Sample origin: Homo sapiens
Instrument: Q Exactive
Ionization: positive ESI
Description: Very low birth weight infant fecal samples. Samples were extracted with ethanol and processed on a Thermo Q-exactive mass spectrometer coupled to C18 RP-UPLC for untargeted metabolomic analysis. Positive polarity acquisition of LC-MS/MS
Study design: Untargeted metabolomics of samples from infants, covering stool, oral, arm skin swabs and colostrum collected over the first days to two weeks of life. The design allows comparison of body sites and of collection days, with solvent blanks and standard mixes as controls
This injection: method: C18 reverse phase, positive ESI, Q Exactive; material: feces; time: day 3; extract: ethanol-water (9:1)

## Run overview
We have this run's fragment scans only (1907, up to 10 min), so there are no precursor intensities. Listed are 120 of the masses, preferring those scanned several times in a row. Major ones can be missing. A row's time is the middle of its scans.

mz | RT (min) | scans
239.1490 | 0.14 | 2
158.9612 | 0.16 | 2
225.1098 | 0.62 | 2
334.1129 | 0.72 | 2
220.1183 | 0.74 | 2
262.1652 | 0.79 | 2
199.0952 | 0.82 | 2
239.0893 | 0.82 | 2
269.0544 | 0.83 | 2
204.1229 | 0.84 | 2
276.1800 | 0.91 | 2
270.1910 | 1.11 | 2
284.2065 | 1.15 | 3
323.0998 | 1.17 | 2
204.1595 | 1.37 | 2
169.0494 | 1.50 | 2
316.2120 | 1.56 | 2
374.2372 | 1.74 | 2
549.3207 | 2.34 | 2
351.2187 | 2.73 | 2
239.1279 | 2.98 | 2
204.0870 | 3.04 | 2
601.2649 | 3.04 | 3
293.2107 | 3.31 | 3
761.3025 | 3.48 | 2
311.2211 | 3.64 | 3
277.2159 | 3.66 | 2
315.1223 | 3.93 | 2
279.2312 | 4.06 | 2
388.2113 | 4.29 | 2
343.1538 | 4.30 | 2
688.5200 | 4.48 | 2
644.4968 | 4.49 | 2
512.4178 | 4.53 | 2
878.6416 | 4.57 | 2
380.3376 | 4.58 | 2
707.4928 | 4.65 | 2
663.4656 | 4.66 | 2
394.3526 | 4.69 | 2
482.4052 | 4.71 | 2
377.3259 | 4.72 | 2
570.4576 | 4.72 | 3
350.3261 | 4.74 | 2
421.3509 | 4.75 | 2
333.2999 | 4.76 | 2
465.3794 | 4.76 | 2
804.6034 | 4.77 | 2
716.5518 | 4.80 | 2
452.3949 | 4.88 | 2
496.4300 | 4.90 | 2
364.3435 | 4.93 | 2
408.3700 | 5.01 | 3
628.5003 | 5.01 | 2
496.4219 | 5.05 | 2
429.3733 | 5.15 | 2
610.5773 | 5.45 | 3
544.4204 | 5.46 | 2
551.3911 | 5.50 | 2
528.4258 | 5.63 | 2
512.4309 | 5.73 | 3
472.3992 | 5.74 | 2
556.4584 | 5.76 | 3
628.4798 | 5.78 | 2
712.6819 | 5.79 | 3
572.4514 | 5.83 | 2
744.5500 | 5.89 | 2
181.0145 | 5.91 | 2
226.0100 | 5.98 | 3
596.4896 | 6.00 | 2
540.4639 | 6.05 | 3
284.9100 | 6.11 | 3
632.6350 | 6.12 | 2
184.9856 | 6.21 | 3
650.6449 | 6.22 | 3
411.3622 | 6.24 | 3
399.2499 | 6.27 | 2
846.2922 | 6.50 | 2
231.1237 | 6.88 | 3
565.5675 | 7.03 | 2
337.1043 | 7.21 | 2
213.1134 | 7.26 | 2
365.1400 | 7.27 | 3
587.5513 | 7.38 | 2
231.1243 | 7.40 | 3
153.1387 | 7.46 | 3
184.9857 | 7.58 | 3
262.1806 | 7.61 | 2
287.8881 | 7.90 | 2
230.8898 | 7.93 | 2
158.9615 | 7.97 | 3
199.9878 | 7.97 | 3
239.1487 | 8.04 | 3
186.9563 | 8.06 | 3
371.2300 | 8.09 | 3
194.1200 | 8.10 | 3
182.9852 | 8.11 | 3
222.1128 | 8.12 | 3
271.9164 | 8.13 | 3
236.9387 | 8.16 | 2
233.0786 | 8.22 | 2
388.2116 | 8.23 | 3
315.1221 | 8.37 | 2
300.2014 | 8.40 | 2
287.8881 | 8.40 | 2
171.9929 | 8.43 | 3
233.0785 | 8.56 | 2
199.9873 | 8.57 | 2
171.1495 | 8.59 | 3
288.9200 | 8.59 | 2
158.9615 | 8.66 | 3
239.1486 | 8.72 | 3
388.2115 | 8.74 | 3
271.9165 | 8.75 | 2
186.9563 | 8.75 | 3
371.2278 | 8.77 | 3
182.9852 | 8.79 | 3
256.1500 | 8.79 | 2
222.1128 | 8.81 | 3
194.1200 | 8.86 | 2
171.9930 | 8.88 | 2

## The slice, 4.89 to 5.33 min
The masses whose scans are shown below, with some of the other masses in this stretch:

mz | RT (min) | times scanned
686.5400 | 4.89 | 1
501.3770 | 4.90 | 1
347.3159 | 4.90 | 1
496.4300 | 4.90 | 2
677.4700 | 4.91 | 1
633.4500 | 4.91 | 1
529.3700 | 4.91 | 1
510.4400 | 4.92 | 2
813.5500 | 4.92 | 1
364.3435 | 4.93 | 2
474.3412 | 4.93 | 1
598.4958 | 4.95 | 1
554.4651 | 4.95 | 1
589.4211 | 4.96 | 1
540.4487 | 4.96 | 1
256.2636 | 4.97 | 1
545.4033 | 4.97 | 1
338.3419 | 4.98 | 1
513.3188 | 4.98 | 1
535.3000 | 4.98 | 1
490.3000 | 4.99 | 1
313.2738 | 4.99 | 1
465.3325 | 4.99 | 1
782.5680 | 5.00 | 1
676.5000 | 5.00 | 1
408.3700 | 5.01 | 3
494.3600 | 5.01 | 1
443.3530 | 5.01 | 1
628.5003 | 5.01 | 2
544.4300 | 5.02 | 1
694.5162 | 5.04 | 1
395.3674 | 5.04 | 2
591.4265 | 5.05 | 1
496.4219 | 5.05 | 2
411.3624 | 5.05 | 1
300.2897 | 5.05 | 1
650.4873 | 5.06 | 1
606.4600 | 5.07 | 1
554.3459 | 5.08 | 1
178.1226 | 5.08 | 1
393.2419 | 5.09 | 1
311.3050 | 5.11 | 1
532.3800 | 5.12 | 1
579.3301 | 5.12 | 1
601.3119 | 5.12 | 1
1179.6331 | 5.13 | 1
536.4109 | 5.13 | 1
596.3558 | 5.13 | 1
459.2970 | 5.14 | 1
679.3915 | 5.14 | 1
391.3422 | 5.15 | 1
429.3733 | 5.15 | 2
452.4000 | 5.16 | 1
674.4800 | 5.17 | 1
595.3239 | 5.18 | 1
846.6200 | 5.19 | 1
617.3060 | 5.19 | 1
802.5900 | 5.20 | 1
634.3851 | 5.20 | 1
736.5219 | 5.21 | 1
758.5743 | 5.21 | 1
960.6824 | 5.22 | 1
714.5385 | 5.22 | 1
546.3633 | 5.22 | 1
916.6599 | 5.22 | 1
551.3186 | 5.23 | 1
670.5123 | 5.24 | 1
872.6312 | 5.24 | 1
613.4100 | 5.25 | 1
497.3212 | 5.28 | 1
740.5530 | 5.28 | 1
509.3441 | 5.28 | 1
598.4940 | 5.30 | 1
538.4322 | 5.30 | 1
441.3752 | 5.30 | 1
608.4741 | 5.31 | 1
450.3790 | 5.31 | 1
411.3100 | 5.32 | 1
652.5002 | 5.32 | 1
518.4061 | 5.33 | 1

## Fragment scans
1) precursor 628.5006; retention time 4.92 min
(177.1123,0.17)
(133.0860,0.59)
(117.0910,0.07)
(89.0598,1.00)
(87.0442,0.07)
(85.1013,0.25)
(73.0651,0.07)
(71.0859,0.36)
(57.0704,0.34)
Level 3: related to the [M+NH4]+ ion of Polidocanol, CCCCCCCCCCCCOCCOCCOCCOCCOCCOCCOCCOCCOCCO, with +C2H4 (+28.0313 Da). That gives C32H66O10 ([M+NH4]+). Reads as C2H4 more (chain two carbons longer, or two methyls).
Peak formulas, by exact mass: m/z 57.0704 C4H9+; m/z 71.0859 C5H11+; m/z 73.0651 C4H9O+; m/z 85.1013 C6H13+; m/z 87.0442 C4H7O2+; m/z 89.0598 C4H9O2+; m/z 117.0910 C6H13O2+; m/z 133.0860 C6H13O3+; m/z 177.1123 C8H17O4+

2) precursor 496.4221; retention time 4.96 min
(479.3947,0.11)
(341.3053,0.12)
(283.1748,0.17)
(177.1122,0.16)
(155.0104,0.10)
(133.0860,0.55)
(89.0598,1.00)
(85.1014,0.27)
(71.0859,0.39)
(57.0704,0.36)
[M+NH4]+ of C26H54O7; a weak lead is 3,6,9,12,15,18-Hexaoxadotriacontan-1-ol, CCCCCCCCCCCCCCOCCOCCOCCOCCOCCOCCO or something close to it. Confidence 0.57. Class: Organooxygen compounds.
Peak formulas, by exact mass: m/z 57.0704 C4H9+; m/z 71.0859 C5H11+; m/z 85.1014 C6H13+; m/z 283.1748 C12H27O7+; m/z 479.3947 C26H55O7+ loss of NH3

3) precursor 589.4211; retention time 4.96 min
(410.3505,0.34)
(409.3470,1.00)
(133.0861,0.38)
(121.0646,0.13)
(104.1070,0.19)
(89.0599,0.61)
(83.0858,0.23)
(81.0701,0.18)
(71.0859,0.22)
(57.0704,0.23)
Small ions: 104.1070 C5H14NO+, 89.0599 C4H9O2+, 83.0858 C6H11+, 81.0701 C6H9+, 71.0859 C5H11+, 57.0704 C4H9+. Commonly read as 104.1070 (choline), 89.0599 (polyethylene glycol unit), though other structures fit.

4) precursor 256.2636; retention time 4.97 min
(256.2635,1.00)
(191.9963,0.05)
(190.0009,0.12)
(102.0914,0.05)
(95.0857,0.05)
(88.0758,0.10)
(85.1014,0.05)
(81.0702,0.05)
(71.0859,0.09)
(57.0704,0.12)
Ion formula C16H34NO+; adduct and structure open. Confidence 1.00.
Peak formulas, by exact mass: m/z 57.0704 C4H9+; m/z 71.0859 C5H11+; m/z 81.0702 C6H9+; m/z 85.1014 C6H13+; m/z 88.0758 C4H10NO+; m/z 95.0857 C7H11+; m/z 102.0914 C5H12NO+; m/z 256.2635 precursor

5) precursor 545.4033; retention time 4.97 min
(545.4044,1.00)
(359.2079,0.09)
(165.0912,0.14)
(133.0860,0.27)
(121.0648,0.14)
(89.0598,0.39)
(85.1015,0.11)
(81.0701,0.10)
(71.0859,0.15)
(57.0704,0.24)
Small ions: 89.0598 C4H9O2+, 85.1015 C6H13+, 81.0701 C6H9+, 71.0859 C5H11+, 57.0704 C4H9+. Commonly read as 89.0598 (polyethylene glycol unit), though other structures fit.

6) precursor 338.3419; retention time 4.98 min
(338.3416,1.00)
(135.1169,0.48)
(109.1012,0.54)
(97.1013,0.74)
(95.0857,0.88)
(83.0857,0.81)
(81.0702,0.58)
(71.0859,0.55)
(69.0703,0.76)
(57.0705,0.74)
C22H44NO+; most likely C22H43NO as [M+H]+. No structure assigned. Confidence 0.93.
Peak formulas, by exact mass: m/z 57.0705 C4H9+; m/z 69.0703 C5H9+; m/z 71.0859 C5H11+; m/z 81.0702 C6H9+; m/z 83.0857 C6H11+; m/z 95.0857 C7H11+; m/z 97.1013 C7H13+; m/z 109.1012 C8H13+; m/z 135.1169 C10H15+; m/z 338.3416 precursor

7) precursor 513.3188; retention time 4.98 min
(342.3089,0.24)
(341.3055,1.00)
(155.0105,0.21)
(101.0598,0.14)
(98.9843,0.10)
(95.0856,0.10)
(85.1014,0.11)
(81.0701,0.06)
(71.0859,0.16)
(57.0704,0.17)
Probably LPG 18:0, C24H49O9P, as [M+H]+. Confidence 0.71.
Peak formulas, by exact mass: m/z 57.0704 C4H9+; m/z 71.0859 C5H11+; m/z 81.0701 C6H9+; m/z 85.1014 C6H13+; m/z 95.0856 C7H11+; m/z 98.9843 H4O4P+; m/z 101.0598 C5H9O2+; m/z 155.0105 C3H8O5P+; m/z 341.3055 C21H41O3+

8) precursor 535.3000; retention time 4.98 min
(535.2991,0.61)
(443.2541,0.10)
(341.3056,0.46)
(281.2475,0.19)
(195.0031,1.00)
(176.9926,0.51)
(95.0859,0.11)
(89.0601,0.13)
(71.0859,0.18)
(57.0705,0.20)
Elutes with scan 7, and the two masses fit one molecule, C24H49O9P, as [M+H]+ there and [M+Na]+ here. Probably LPG 18:0, C24H49O9P, as [M+Na]+. Confidence 0.88.
Peak formulas, by exact mass: m/z 57.0705 C4H9+; m/z 71.0859 C5H11+; m/z 89.0601 C4H9O2+; m/z 95.0859 C7H11+; m/z 176.9926 C3H7NaO5P+; m/z 195.0031 C3H9NaO6P+; m/z 281.2475 C18H33O2+; m/z 341.3056 C21H41O3+; m/z 535.2991 precursor

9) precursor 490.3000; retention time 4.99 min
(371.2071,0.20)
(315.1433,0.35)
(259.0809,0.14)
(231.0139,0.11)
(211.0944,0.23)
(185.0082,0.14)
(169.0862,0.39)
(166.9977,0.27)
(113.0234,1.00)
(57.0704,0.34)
C24H44NO9+; most likely C24H40O9 as [M+NH4]+. No structure assigned. This scan alone may not settle the call. Confidence 0.88.
Peak formulas, by exact mass: m/z 57.0704 C4H9+; m/z 113.0234 C5H5O3+; m/z 169.0862 C9H13O3+; m/z 185.0082 C7H5O6+; m/z 231.0139 C8H7O8+; m/z 259.0809 C11H15O7+; m/z 315.1433 C15H23O7+; m/z 371.2071 C19H31O7+

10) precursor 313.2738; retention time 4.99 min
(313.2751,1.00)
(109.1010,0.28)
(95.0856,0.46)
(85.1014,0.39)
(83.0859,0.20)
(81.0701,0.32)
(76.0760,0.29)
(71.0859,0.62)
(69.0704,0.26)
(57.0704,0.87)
Probably MG 16:0, C19H38O4, as [M+H-H2O]+. Confidence 0.81.
Peak formulas, by exact mass: m/z 57.0704 C4H9+; m/z 69.0704 C5H9+; m/z 71.0859 C5H11+; m/z 81.0701 C6H9+; m/z 83.0859 C6H11+; m/z 85.1014 C6H13+; m/z 95.0856 C7H11+; m/z 109.1010 C8H13+; m/z 313.2751 precursor

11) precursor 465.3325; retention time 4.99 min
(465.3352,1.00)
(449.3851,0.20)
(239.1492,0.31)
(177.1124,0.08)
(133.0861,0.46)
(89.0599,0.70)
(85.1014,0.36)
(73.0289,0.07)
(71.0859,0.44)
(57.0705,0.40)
Tentative composition C29H46NaO3+. Another ion of the same compound would help confirm this. Confidence 0.69.
Peak formulas, by exact mass: m/z 57.0705 C4H9+; m/z 71.0859 C5H11+; m/z 73.0289 C3H5O2+; m/z 85.1014 C6H13+; m/z 465.3352 precursor

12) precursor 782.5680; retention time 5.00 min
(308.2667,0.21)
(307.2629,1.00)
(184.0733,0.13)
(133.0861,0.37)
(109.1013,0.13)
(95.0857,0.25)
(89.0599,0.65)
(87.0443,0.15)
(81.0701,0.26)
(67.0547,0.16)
C40H80NO13+; most likely C40H76O13 as [M+NH4]+. No structure assigned. Confidence 0.77.
Possible structures for C40H76O13 [M+NH4]+ (probability): 0.20 CCCCCC=CCC=CCCCCCCCC(=O)OCCOCCOCCOCCOCCOCCOCCOCCOCCOCCOCCO (in silico); 0.80 none of these
Peak formulas, by exact mass: m/z 67.0547 C5H7+; m/z 81.0701 C6H9+; m/z 87.0443 C4H7O2+; m/z 89.0599 C4H9O2+; m/z 95.0857 C7H11+; m/z 109.1013 C8H13+; m/z 133.0861 C6H13O3+; m/z 307.2629 C20H35O2+

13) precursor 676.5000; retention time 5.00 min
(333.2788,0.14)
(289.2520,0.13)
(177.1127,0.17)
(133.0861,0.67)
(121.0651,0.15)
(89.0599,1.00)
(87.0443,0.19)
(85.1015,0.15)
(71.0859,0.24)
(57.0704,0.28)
[M+NH4]+ of C36H66O10; a weak lead is CCCCCCCCCCCCc1ccc(OCCOCCOCCOCCOCCOCCOCCOCCOCCO)cc1 or something close to it. Confidence 0.53. Class: Phenol ethers.
Possible structures for C36H66O10 [M+NH4]+ (probability): 0.31 CCCCCCCCCCCCc1ccc(OCCOCCOCCOCCOCCOCCOCCOCCOCCO)cc1; 0.69 none of these
Peak formulas, by exact mass: m/z 57.0704 C4H9+; m/z 71.0859 C5H11+; m/z 85.1015 C6H13+; m/z 87.0443 C4H7O2+; m/z 121.0651 C8H9O+; m/z 289.2520 C20H33O+; m/z 333.2788 C22H37O2+

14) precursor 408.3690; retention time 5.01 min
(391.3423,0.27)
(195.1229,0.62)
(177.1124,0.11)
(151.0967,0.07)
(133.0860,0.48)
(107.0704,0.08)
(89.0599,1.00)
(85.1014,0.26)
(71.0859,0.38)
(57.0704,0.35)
[M+NH4]+ of C22H46O5; a weak lead is 2-[2-[2-(2-tetradecoxyethoxy)ethoxy]ethoxy]ethanol, CCCCCCCCCCCCCCOCCOCCOCCOCCO or something close to it. Confidence 0.69.
Peak formulas, by exact mass: m/z 57.0704 C4H9+; m/z 71.0859 C5H11+; m/z 85.1014 C6H13+; m/z 107.0704 C4H11O3+; m/z 151.0967 C6H15O4+; m/z 195.1229 C8H19O5+; m/z 391.3423 C22H47O5+ loss of NH3

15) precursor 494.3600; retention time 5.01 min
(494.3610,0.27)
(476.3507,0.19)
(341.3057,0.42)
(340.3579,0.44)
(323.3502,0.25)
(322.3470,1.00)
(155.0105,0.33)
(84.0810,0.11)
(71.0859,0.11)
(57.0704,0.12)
Tentative composition C30H49NNaO3+. Another ion of the same compound would help confirm this. Confidence 0.62.
Peak formulas, by exact mass: m/z 57.0704 C4H9+; m/z 71.0859 C5H11+; m/z 84.0810 C5H10N+; m/z 322.3470 C22H44N+; m/z 340.3579 C22H46NO+; m/z 341.3057 C21H41O3+; m/z 476.3507 C30H47NNaO2+ loss of H2O; m/z 494.3610 precursor

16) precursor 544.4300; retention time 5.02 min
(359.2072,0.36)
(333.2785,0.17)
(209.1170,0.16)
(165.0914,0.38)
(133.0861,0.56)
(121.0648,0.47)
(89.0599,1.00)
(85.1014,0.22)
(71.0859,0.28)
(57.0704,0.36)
Small ions: 89.0599 C4H9O2+, 85.1014 C6H13+, 71.0859 C5H11+, 57.0704 C4H9+. Commonly read as 89.0599 (polyethylene glycol unit), though other structures fit. Ranked ion formulas (unconfirmed): C29H58N3O6+ 0.10.

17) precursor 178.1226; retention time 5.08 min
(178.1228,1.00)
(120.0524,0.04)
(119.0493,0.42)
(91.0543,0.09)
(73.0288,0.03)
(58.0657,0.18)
Ion formula C11H16NO+; adduct and structure open. Confidence 1.00. Class: Benzene and substituted derivatives.
Possible structures for C11H16NO [M]+ (probability): 0.34 (3-formylphenyl)methyl-trimethylazanium, C[N+](C)(C)Cc1cccc(C=O)c1; 0.27 (2-formylphenyl)methyl-trimethylazanium, C[N+](C)(C)Cc1ccccc1C=O; 0.16 trimethyl(phenacyl)azanium, C[N+](C)(C)CC(=O)c1ccccc1; 0.04 (4-formylphenyl)methyl-trimethylazanium, C[N+](C)(C)Cc1ccc(C=O)cc1; 0.19 none of these
Peak formulas, by exact mass: m/z 58.0657 C3H8N+; m/z 91.0543 C7H7+ loss of C4H9NO; m/z 119.0493 C8H7O+ loss of C3H9N; m/z 178.1228 precursor

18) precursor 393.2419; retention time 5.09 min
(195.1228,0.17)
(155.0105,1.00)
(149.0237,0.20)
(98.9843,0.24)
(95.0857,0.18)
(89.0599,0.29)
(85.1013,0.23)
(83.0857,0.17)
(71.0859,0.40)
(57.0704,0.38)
Ion formula C19H38O6P+; adduct and structure open. Confidence 1.00.
Peak formulas, by exact mass: m/z 57.0704 C4H9+; m/z 71.0859 C5H11+; m/z 83.0857 C6H11+; m/z 85.1013 C6H13+; m/z 89.0599 C4H9O2+; m/z 95.0857 C7H11+; m/z 98.9843 H4O4P+; m/z 149.0237 C8H5O3+; m/z 155.0105 C3H8O5P+

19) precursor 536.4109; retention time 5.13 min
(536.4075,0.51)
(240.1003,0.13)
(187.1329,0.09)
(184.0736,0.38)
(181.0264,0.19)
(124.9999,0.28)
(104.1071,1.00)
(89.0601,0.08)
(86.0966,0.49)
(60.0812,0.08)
Tentatively the lipid LPC O-20:1 (C28H58NO6P, [M+H]+). Confidence 0.54.
Peak formulas, by exact mass: m/z 60.0812 C3H10N+; m/z 86.0966 C5H12N+; m/z 104.1071 C5H14NO+; m/z 124.9999 C2H6O4P+; m/z 181.0264 C5H10O5P+; m/z 184.0736 C5H15NO4P+; m/z 187.1329 C10H19O3+; m/z 240.1003 C8H19NO5P+; m/z 536.4075 precursor

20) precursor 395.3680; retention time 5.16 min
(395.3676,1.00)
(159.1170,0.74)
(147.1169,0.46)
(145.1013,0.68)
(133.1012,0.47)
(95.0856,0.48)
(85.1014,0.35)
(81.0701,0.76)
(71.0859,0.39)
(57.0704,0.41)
C29H47+; most likely C29H50O2 as [M+H-2H2O]+. No structure assigned. Confidence 0.86.
Peak formulas, by exact mass: m/z 57.0704 C4H9+; m/z 71.0859 C5H11+; m/z 81.0701 C6H9+; m/z 85.1014 C6H13+; m/z 95.0856 C7H11+; m/z 133.1012 C10H13+; m/z 145.1013 C11H13+; m/z 147.1169 C11H15+; m/z 159.1170 C12H15+; m/z 395.3676 precursor

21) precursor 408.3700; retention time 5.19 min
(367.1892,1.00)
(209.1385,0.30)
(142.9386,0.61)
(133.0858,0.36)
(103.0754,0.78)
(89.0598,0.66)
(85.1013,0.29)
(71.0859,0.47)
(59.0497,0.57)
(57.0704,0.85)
Ion formula C22H50NO5+; adduct and structure open. Confidence 0.97.
Peak formulas, by exact mass: m/z 57.0704 C4H9+; m/z 59.0497 C3H7O+; m/z 71.0859 C5H11+; m/z 85.1013 C6H13+; m/z 103.0754 C5H11O2+; m/z 209.1385 C9H21O5+

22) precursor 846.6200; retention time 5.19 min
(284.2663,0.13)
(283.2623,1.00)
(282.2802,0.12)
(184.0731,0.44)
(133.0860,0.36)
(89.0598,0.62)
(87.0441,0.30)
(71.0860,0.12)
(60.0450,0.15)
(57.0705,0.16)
Small ions: 89.0598 C4H9O2+, 87.0441 C4H7O2+, 71.0860 C5H11+, 60.0450 C2H6NO+, 57.0705 C4H9+. Commonly read as 89.0598 (polyethylene glycol unit), though other structures fit.

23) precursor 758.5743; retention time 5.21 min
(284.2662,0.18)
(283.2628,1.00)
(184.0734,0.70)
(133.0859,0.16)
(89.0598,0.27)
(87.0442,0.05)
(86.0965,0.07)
Tentative composition C42H81NO8P+. This scan alone may not settle the call. Confidence 0.81.
Peak formulas, by exact mass: m/z 86.0965 C5H12N+; m/z 87.0442 C4H7O2+; m/z 184.0734 C5H15NO4P+; m/z 283.2628 C18H35O2+

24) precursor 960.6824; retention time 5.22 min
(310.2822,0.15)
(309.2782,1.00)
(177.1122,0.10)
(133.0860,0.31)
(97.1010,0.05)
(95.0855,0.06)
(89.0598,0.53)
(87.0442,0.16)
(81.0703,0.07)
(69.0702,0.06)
Small ions: 97.1010 C7H13+, 95.0855 C7H11+, 89.0598 C4H9O2+, 87.0442 C4H7O2+, 81.0703 C6H9+, 69.0702 C5H9+. Commonly read as 89.0598 (polyethylene glycol unit), though other structures fit.

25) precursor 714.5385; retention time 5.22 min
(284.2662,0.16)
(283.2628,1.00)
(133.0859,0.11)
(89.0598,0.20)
Likely CCCCCCCCCCCCCCCC(=O)OCCOCCOCCOCCOCCOCCOCCOCCOCCOCCO or a close isomer (C36H72O12, [M+NH4]+). Confidence 0.73.
Peak formulas, by exact mass: m/z 89.0598 C4H9O2+; m/z 133.0859 C6H13O3+; m/z 283.2628 C18H35O2+

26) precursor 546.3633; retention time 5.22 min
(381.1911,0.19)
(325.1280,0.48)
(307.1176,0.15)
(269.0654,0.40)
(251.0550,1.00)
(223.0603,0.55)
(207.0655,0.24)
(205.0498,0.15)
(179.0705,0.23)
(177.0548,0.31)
C28H52NO9+; most likely C28H48O9 as [M+NH4]+. No structure assigned. Confidence 0.88.
Peak formulas, by exact mass: m/z 177.0548 C10H9O3+; m/z 179.0705 C10H11O3+; m/z 205.0498 C11H9O4+; m/z 207.0655 C11H11O4+; m/z 223.0603 C11H11O5+; m/z 251.0550 C12H11O6+; m/z 269.0654 C12H13O7+

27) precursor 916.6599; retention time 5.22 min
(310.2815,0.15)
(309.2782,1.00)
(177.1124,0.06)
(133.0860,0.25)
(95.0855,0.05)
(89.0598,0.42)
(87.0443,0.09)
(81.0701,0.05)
Likely CCCCCCCCC=CCCCCCCCC(=O)OCCOCCOCCOCCOCCOCCOCCOCCOCCOCCOCCOCCOCCOCCO or a close isomer (C46H90O16, [M+NH4]+). Confidence 0.74.
Peak formulas, by exact mass: m/z 81.0701 C6H9+; m/z 87.0443 C4H7O2+; m/z 89.0598 C4H9O2+; m/z 95.0855 C7H11+; m/z 133.0860 C6H13O3+; m/z 177.1124 C8H17O4+; m/z 309.2782 C20H37O2+

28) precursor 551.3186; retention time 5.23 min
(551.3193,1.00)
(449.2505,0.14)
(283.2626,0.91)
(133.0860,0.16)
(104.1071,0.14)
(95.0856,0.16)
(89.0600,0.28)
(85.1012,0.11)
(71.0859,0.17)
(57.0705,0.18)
Elutes with scan 26, and the two masses fit one molecule, C28H48O9, as [M+NH4]+ there and [M+Na]+ here. That would make the ion C28H48NaO9+.
Peak formulas, by exact mass: m/z 57.0705 C4H9+; m/z 71.0859 C5H11+; m/z 85.1012 C6H13+; m/z 89.0600 C4H9O2+; m/z 95.0856 C7H11+; m/z 133.0860 C6H13O3+; m/z 283.2626 C18H35O2+; m/z 551.3193 precursor

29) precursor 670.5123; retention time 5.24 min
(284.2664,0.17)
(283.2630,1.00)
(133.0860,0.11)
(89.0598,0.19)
Likely CCCCCCCCCCCCCCCC(=O)OCCOCCOCCOCCOCCOCCOCCOCCOCCO or a close isomer (C34H68O11, [M+NH4]+). Confidence 0.70.
Peak formulas, by exact mass: m/z 89.0598 C4H9O2+; m/z 133.0860 C6H13O3+; m/z 283.2630 C18H35O2+

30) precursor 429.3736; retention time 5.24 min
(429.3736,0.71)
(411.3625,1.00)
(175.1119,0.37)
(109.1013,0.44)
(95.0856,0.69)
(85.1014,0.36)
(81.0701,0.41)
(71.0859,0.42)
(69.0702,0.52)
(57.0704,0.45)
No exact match. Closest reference: cholestan-6-oxo-3,5-diol (LMST01010126), CC(C)CCCC(C)C1CCC2C3CC(=O)C4(O)CC(O)CCC4(C)C3CCC12C ([M+H-H2O]+ 401.3414), shifted by +28.0313 (+C2H4). That gives C29H49O2+. Treat the relationship as a lead only.
Peak formulas, by exact mass: m/z 57.0704 C4H9+; m/z 69.0702 C5H9+; m/z 71.0859 C5H11+; m/z 81.0701 C6H9+; m/z 85.1014 C6H13+; m/z 95.0856 C7H11+; m/z 109.1013 C8H13+; m/z 175.1119 C12H15O+; m/z 411.3625 C29H47O+ loss of H2O; m/z 429.3736 precursor

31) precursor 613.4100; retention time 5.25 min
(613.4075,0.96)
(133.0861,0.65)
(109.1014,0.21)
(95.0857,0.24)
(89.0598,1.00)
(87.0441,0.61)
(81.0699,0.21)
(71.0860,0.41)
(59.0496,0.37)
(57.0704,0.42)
C35H58NaO7+; most likely C35H58O7 as [M+Na]+. No structure assigned. Another ion of the same compound would help confirm this. Confidence 0.72.
Peak formulas, by exact mass: m/z 57.0704 C4H9+; m/z 59.0496 C3H7O+; m/z 71.0860 C5H11+; m/z 81.0699 C6H9+; m/z 87.0441 C4H7O2+; m/z 95.0857 C7H11+; m/z 109.1014 C8H13+; m/z 613.4075 precursor

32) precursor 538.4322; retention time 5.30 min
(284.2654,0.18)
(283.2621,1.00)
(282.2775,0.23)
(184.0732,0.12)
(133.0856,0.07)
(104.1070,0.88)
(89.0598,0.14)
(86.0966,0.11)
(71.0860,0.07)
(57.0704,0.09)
Ion formula C28H60NO8+; adduct and structure open. Confidence 0.92.
Peak formulas, by exact mass: m/z 57.0704 C4H9+; m/z 71.0860 C5H11+; m/z 282.2775 C18H36NO+; m/z 283.2621 C18H35O2+

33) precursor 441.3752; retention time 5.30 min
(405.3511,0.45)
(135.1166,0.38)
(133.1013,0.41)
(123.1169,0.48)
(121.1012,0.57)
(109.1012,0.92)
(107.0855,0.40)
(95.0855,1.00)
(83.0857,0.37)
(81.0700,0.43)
Ion formula C30H49O2+; adduct and structure open. This scan alone may not settle the call. Confidence 0.92.
Peak formulas, by exact mass: m/z 81.0700 C6H9+; m/z 83.0857 C6H11+; m/z 95.0855 C7H11+; m/z 107.0855 C8H11+; m/z 109.1012 C8H13+; m/z 121.1012 C9H13+; m/z 123.1169 C9H15+; m/z 133.1013 C10H13+; m/z 135.1166 C10H15+; m/z 405.3511 C30H45+ loss of 2 H2O

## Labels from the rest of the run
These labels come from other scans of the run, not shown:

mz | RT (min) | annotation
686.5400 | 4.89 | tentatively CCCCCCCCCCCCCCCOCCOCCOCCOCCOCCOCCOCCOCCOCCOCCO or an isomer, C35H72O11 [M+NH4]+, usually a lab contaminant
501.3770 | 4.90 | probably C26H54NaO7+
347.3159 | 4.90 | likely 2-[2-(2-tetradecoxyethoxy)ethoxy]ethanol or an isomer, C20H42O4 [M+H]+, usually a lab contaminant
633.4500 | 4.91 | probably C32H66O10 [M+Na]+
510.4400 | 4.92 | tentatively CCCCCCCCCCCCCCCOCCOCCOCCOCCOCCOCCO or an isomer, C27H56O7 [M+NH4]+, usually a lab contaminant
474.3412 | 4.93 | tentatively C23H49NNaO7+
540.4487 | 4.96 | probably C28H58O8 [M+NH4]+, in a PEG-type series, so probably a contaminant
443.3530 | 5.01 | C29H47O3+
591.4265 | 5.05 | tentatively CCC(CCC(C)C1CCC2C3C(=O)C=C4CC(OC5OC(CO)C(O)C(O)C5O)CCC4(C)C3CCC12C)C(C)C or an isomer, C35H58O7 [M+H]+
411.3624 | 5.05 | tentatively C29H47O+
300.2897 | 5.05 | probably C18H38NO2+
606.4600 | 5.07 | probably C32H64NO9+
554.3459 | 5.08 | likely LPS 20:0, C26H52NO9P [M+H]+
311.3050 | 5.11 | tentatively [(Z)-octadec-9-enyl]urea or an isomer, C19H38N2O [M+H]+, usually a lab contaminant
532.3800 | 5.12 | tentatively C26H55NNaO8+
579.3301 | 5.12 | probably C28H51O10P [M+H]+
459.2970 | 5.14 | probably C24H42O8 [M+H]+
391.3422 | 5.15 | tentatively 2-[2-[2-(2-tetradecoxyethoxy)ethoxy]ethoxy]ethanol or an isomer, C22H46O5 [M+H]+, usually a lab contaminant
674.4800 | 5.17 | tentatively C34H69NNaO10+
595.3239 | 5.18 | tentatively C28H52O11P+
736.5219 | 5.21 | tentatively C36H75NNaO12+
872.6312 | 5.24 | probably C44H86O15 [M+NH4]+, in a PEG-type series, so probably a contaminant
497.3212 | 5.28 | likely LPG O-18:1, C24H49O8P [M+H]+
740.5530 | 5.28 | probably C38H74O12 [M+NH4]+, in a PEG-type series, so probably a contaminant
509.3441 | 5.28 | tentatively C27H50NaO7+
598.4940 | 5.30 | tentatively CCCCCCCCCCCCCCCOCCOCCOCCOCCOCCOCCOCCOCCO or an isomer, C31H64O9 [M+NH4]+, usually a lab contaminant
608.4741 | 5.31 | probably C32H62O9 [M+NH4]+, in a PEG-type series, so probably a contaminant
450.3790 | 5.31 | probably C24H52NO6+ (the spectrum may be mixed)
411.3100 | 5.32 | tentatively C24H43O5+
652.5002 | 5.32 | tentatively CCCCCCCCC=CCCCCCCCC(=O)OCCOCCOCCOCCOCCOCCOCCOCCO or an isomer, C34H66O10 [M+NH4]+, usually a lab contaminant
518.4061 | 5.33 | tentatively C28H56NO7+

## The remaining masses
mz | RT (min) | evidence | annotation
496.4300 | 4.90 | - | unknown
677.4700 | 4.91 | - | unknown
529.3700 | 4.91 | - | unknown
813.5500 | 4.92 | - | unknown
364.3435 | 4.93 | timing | probably [M+NH4]+ of the molecule that gives 347.3159 (likely 2-[2-(2-tetradecoxyethoxy)ethoxy]ethanol or an isomer), usually a lab contaminant
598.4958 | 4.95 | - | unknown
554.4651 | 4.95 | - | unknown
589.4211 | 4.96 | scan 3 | unknown
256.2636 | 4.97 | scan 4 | C16H34NO+
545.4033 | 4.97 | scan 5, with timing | probably [M+Na]+ of the molecule that gives 540.4487 (C28H58O8), in a PEG-type series, so probably a contaminant
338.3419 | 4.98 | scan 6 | probably C22H43NO [M+H]+
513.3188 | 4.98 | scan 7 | likely LPG 18:0, C24H49O9P [M+H]+
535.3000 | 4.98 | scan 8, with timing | probably [M+Na]+ of the molecule that gives 513.3188 (likely LPG 18:0)
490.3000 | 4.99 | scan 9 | probably C24H40O9 [M+NH4]+
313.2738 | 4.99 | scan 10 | likely MG 16:0, C19H38O4 [M+H-H2O]+
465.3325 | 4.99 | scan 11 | tentatively C29H46NaO3+
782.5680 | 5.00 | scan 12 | probably C40H76O13 [M+NH4]+
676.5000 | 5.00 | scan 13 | tentatively CCCCCCCCCCCCc1ccc(OCCOCCOCCOCCOCCOCCOCCOCCOCCO)cc1 or an isomer, C36H66O10 [M+NH4]+, usually a lab contaminant
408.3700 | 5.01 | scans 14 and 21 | tentatively 2-[2-[2-(2-tetradecoxyethoxy)ethoxy]ethoxy]ethanol or an isomer, C22H46O5 [M+NH4]+, usually a lab contaminant
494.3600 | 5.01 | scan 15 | tentatively C30H49NNaO3+
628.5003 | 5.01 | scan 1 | probably C32H66O10 [M+NH4]+, in a PEG-type series, so probably a contaminant
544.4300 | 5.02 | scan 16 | unknown
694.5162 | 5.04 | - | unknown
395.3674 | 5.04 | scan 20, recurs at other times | probably C29H50O2 [M+H-2H2O]+ (perhaps background, or a peak's tail)
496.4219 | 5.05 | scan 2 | tentatively 3,6,9,12,15,18-Hexaoxadotriacontan-1-ol or an isomer, C26H54O7 [M+NH4]+, usually a lab contaminant
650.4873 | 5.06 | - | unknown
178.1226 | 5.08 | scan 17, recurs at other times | C11H16NO+ (perhaps background, or a peak's tail)
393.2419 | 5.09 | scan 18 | C19H38O6P+
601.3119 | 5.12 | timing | probably [M+Na]+ of the molecule that gives 579.3301 (C28H51O10P)
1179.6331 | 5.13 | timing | probably [2M+Na]+ of the molecule that gives 579.3301 (C28H51O10P)
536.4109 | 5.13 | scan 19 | tentatively LPC O-20:1, C28H58NO6P [M+H]+
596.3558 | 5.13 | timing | probably [M+NH4]+ of the molecule that gives 579.3301 (C28H51O10P)
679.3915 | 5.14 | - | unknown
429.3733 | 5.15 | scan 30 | C29H49O2+
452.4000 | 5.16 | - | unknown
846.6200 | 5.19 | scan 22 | unknown
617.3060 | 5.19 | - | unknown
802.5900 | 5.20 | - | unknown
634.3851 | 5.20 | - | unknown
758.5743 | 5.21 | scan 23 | tentatively C42H81NO8P+
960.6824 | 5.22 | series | probably a PEG-type polymer or detergent, one of a series 44.026 Da apart in neutral mass
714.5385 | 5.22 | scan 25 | likely CCCCCCCCCCCCCCCC(=O)OCCOCCOCCOCCOCCOCCOCCOCCOCCOCCO or an isomer, C36H72O12 [M+NH4]+, usually a lab contaminant
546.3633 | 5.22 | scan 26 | probably C28H48O9 [M+NH4]+
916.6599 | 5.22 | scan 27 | likely CCCCCCCCC=CCCCCCCCC(=O)OCCOCCOCCOCCOCCOCCOCCOCCOCCOCCOCCOCCOCCOCCO or an isomer, C46H90O16 [M+NH4]+, usually a lab contaminant
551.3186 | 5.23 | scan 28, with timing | probably [M+Na]+ of the molecule that gives 546.3633 (C28H48O9)
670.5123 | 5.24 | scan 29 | likely CCCCCCCCCCCCCCCC(=O)OCCOCCOCCOCCOCCOCCOCCOCCOCCO or an isomer, C34H68O11 [M+NH4]+, usually a lab contaminant
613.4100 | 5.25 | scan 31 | probably C35H58O7 [M+Na]+
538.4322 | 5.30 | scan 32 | C28H60NO8+
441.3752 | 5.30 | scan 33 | probably C30H49O2+

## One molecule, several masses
- At 4.90 min, 2 masses probably come from one molecule, likely 2-[2-(2-tetradecoxyethoxy)ethoxy]ethanol or an isomer (C20H42O4), usually a lab contaminant: 347.3159 [M+H]+ and 364.3435 [M+NH4]+.
- At 4.96 min, 2 masses probably come from one molecule, C28H58O8, in a PEG-type series, so probably a contaminant: 540.4487 [M+NH4]+ and 545.4033 [M+Na]+.
- At 4.98 min, 2 masses probably come from one molecule, likely LPG 18:0 (C24H49O9P): 513.3188 [M+H]+ and 535.3000 [M+Na]+.
- At 5.12 min, 4 masses probably come from one molecule, C28H51O10P: 579.3301 [M+H]+, 601.3119 [M+Na]+, 596.3558 [M+NH4]+ and 1179.6331 [2M+Na]+.
- At 5.22 min, 2 masses probably come from one molecule, C28H48O9: 546.3633 [M+NH4]+ and 551.3186 [M+Na]+.